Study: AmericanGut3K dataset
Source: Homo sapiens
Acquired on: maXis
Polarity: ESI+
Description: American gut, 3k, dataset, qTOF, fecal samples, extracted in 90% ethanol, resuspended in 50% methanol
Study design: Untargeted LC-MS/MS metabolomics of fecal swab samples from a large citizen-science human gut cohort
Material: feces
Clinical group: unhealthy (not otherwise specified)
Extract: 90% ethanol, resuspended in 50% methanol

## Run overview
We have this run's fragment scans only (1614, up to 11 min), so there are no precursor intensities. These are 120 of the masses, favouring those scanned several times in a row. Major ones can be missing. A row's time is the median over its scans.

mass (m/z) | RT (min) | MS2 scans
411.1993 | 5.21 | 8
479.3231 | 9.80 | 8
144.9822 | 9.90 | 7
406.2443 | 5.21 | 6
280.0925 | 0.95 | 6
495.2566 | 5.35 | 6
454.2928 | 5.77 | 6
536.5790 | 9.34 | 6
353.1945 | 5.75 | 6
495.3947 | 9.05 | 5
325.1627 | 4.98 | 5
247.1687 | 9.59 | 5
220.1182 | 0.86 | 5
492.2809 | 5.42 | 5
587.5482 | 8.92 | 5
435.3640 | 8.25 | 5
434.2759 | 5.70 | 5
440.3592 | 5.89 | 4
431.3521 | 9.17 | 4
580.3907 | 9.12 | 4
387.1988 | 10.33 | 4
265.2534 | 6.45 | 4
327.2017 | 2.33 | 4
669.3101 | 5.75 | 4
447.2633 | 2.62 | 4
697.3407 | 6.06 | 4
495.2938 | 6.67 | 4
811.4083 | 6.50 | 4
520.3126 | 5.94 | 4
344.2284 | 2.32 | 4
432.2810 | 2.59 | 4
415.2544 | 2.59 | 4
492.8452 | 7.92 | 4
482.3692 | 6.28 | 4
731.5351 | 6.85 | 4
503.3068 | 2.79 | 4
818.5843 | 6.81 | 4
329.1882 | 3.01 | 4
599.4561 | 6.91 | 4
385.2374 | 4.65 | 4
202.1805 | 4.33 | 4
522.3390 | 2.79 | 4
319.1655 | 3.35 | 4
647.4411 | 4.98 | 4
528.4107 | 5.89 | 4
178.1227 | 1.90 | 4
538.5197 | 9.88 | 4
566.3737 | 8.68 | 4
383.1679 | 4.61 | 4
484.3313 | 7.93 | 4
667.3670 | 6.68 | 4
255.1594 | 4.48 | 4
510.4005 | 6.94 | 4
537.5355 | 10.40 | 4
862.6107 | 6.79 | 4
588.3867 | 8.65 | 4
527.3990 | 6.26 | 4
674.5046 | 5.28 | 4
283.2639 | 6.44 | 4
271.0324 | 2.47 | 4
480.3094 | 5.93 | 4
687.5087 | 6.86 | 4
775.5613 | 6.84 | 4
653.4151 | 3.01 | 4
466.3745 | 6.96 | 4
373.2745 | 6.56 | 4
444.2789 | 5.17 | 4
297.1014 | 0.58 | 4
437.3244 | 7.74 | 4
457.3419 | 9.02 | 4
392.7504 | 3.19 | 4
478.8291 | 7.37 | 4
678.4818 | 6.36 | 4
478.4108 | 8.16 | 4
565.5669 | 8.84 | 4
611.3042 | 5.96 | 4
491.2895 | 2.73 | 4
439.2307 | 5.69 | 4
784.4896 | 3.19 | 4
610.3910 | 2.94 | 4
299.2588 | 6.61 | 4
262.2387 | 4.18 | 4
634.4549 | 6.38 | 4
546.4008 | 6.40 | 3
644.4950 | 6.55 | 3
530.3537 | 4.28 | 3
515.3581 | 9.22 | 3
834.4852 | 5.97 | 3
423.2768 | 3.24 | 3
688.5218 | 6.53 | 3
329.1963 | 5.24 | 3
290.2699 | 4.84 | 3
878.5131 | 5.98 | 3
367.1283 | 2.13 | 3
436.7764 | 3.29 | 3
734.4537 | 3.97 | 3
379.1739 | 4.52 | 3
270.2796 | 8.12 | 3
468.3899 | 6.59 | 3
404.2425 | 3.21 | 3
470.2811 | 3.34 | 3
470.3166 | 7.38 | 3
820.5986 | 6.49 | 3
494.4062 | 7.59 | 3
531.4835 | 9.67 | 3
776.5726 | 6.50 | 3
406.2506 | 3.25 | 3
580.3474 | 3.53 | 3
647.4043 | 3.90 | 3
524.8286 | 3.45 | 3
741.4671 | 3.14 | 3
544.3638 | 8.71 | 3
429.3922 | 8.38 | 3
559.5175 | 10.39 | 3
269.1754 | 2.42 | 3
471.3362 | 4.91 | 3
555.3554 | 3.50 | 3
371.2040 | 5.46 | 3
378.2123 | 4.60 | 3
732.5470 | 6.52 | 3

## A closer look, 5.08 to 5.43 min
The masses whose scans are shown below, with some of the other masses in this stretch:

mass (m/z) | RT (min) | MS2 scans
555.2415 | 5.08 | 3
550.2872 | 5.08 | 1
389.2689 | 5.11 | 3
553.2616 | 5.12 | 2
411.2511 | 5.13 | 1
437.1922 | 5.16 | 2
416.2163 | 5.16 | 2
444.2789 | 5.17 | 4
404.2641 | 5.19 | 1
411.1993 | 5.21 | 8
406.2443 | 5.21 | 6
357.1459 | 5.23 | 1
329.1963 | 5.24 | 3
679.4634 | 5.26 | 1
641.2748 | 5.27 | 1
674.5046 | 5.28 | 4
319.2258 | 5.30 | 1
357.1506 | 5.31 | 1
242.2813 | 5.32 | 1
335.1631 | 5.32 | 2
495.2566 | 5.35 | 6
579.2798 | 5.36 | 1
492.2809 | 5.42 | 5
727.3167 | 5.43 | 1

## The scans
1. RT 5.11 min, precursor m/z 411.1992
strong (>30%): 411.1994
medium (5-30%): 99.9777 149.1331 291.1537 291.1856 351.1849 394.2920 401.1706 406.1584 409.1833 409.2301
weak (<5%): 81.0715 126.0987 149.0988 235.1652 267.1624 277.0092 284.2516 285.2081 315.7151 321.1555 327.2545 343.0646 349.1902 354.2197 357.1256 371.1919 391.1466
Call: Tentative composition C19H32NaO8+. This scan alone may not settle the call.

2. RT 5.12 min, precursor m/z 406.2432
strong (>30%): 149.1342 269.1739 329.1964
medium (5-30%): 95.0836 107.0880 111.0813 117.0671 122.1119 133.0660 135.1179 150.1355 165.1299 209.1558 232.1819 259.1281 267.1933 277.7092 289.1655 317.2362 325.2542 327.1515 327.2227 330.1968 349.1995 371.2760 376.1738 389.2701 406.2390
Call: Tentative composition C19H36NO8+. Much of the strong signal is not assigned to this ion.

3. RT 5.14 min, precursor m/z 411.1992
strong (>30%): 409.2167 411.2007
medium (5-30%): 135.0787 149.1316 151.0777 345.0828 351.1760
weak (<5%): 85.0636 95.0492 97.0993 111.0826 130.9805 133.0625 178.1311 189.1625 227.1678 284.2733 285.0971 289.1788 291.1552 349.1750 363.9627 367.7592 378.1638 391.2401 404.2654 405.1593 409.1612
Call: Tentative composition C19H32NaO8+.

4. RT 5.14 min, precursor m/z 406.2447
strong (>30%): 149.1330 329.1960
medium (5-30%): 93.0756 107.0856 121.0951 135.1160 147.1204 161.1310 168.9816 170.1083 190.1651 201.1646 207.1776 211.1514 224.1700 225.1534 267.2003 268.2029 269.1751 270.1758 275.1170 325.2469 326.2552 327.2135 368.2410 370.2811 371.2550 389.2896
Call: Tentative composition C19H36NO8+. This scan alone may not settle the call.
Peak assignments:
329.1960 C17H29O6+ loss of C2H7NO2
269.1751 C15H25O4+
201.1646 C15H21+
149.1330 C11H17+
135.1160 C10H15+
107.0856 C8H11+

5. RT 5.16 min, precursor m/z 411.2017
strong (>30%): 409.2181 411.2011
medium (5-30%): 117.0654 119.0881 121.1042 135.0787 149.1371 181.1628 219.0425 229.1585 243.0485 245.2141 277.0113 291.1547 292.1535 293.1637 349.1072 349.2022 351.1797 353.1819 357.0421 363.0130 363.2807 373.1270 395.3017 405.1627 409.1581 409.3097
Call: Tentative composition C19H32NaO8+. This scan alone may not settle the call.

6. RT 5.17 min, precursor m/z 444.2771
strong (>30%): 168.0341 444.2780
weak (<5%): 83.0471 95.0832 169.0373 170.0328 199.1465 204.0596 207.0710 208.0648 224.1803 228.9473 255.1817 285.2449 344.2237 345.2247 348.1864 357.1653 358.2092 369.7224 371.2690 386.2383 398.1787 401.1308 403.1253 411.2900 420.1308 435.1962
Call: Tentative composition C23H42NO5S+.

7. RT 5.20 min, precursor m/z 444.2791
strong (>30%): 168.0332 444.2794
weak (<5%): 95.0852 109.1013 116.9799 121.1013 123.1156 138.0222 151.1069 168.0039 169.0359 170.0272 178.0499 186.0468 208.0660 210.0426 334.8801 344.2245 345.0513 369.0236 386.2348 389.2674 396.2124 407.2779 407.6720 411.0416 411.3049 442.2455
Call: Tentative composition C23H42NO5S+.
Peak assignments:
444.2794 precursor
386.2348 C20H36NO4S+ loss of C3H6O
344.2245 C18H34NO3S+
210.0426 C6H12NO5S+
178.0499 C9H8NO3+
170.0272 C7H8NO2S+
168.0332 C4H10NO4S+
138.0222 C3H8NO3S+
121.1013 C9H13+

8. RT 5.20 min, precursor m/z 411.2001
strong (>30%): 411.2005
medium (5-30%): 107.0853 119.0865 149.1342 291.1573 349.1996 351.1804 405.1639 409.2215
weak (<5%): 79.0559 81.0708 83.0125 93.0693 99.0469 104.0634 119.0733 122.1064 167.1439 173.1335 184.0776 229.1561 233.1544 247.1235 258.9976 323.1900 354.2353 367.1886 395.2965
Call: Composition C19H32NaO8+; not identified further. This scan alone may not settle the call.

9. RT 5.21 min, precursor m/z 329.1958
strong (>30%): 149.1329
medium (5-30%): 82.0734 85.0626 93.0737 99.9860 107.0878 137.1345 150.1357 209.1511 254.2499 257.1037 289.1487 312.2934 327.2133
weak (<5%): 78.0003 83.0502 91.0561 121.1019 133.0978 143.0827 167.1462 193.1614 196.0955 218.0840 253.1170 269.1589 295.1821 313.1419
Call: Ion C17H29O6+, likely [M+H]+ of C17H28O6; structure open.
Peak assignments:
149.1329 C11H17+
121.1019 C9H13+

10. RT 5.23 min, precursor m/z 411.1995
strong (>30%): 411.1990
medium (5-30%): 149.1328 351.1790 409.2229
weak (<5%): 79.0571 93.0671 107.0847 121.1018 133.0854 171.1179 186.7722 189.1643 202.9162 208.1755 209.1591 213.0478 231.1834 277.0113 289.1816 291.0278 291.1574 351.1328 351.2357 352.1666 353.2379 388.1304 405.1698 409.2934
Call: Tentative composition C19H32NaO8+.
Peak assignments:
411.1990 precursor
189.1643 C14H21+
149.1328 C11H17+
121.1018 C9H13+
107.0847 C8H11+

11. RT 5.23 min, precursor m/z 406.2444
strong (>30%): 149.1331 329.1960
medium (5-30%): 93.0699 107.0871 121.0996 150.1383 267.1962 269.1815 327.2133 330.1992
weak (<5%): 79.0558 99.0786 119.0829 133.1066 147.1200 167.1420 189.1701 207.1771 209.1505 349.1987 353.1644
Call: Tentative composition C19H36NO8+. This scan alone may not settle the call.
Peak assignments:
329.1960 C17H29O6+ loss of C2H7NO2
267.1962 C16H27O3+
167.1420 C11H19O+
149.1331 C11H17+
93.0699 C7H9+

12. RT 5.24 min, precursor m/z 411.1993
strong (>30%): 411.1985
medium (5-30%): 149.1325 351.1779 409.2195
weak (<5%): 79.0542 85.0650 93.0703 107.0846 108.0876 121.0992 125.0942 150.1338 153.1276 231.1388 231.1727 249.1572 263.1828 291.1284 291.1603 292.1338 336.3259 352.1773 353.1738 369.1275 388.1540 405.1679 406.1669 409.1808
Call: Ion C19H32NaO8+, likely [M+Na]+ of C19H32O8; structure open.
Peak assignments:
411.1985 precursor
351.1779 C17H28NaO6+ loss of C2H4O2
291.1603 C17H23O4+
153.1276 C10H17O+
149.1325 C11H17+
125.0942 C6H14NaO+
107.0846 C8H11+
93.0703 C7H9+
85.0650 C5H9O+
79.0542 C6H7+

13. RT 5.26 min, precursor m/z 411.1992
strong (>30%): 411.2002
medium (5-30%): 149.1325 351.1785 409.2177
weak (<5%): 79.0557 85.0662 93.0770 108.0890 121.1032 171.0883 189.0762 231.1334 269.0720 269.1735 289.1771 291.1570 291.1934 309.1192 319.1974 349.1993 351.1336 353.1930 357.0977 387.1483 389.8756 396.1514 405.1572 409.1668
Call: Tentative composition C19H32NaO8+.
Peak assignments:
411.2002 precursor
349.1993 C18H30NaO5+ loss of CH2O3
289.1771 C16H26NaO3+
189.0762 C8H13O5+
149.1325 C11H17+

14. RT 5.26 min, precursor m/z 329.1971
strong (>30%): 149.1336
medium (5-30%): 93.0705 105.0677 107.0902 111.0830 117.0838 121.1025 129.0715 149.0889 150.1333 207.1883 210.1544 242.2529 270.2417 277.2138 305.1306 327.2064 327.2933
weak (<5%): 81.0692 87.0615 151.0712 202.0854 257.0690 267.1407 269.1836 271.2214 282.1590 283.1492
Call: Tentative composition C17H29O6+. This scan alone may not settle the call.

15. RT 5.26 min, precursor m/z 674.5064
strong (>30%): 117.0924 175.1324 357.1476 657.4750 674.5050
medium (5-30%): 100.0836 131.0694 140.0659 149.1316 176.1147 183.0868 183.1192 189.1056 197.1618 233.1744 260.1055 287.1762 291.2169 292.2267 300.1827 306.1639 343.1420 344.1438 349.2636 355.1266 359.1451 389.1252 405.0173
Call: Tentative composition C33H72NO12+. This scan alone may not settle the call.

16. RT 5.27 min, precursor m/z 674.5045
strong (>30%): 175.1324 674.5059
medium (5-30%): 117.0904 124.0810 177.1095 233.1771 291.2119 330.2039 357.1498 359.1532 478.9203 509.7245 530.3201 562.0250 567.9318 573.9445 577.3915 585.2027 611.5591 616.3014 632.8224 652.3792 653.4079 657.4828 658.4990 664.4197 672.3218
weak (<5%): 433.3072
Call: Composition C33H72NO12+; not identified further. This scan alone may not settle the call.

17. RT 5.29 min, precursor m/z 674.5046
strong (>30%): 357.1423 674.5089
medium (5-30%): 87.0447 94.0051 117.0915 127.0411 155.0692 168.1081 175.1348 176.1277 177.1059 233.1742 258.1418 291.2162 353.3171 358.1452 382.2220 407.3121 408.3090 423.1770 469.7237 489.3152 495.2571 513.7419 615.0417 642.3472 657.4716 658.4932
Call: By mass alone: 117.0915 C6H13O2+, 87.0447 C4H7O2+. Formula: undetermined. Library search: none.

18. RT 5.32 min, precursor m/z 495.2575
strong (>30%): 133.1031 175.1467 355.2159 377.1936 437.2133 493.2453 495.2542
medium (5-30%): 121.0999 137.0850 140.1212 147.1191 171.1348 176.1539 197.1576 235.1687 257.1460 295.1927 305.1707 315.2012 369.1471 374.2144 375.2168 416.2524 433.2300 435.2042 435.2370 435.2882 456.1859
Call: Tentative composition C24H40NaO9+. This scan alone may not settle the call.

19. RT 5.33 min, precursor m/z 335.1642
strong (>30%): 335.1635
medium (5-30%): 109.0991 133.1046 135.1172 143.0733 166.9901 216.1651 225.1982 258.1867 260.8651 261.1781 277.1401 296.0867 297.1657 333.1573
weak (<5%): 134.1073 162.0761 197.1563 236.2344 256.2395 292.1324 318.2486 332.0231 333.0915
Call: Tentative composition C17H28NaO3S+. Another ion of the same compound would help confirm this.

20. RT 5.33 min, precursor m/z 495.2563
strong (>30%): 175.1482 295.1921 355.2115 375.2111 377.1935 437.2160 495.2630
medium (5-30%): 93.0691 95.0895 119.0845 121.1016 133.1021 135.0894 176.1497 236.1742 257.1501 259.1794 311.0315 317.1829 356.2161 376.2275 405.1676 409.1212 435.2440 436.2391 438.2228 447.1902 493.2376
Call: By mass alone: 121.1016 C9H13+, 119.0845 C9H11+, 93.0691 C7H9+. Formula: undetermined. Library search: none.

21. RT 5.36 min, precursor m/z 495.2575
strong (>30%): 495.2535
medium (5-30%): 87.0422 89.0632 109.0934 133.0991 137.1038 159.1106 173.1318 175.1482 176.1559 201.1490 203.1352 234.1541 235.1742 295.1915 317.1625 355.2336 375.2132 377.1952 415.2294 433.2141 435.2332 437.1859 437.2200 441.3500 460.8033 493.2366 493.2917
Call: Tentative composition C24H40NaO9+. This scan alone may not settle the call.

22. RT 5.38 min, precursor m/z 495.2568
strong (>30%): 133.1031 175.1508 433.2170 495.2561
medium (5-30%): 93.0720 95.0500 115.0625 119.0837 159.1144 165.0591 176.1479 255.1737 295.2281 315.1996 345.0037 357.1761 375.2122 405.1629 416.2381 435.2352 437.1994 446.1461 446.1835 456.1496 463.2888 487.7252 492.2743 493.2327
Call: Tentative composition C24H40NaO9+. This scan alone may not settle the call. Much of the strong signal is not assigned to this ion.

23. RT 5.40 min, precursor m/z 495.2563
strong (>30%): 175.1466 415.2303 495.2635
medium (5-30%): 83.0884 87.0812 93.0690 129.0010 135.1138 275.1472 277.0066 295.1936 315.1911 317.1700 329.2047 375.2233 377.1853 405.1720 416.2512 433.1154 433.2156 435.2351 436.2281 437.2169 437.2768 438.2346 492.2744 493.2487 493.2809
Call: Precursor loses C2H4O2 to 435.2351, C6H12O6 to 315.1911. By mass alone: 93.0690 C7H9+, 87.0812 C5H11O+. Formula: undetermined. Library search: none.

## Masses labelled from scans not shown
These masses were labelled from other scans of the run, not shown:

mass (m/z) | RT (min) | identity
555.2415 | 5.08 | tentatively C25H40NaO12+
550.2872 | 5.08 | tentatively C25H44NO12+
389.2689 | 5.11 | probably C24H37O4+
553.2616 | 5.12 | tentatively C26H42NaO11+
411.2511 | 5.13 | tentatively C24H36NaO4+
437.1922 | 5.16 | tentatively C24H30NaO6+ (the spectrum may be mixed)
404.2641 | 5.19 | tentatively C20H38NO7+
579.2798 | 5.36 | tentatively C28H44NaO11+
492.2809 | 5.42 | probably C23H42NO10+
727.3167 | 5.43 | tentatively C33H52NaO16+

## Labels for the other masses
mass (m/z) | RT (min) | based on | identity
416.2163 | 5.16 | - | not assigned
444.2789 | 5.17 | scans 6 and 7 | tentatively C23H42NO5S+
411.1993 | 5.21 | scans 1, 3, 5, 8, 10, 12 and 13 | probably C19H32O8 [M+Na]+
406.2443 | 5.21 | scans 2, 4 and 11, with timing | probably [M+NH4]+ of the molecule that gives 411.1993 (C19H32O8)
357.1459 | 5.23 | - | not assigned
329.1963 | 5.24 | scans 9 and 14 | probably C17H28O6 [M+H]+
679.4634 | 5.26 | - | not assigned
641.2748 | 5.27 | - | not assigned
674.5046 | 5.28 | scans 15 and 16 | tentatively C33H72NO12+
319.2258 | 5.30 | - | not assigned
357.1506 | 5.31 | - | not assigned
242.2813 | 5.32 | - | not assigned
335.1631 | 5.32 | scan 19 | tentatively C17H28NaO3S+
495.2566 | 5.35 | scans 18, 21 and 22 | tentatively C24H40NaO9+

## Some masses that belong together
- At 5.21 min, 2 masses probably come from one molecule, C19H32O8: 411.1993 [M+Na]+ and 406.2443 [M+NH4]+.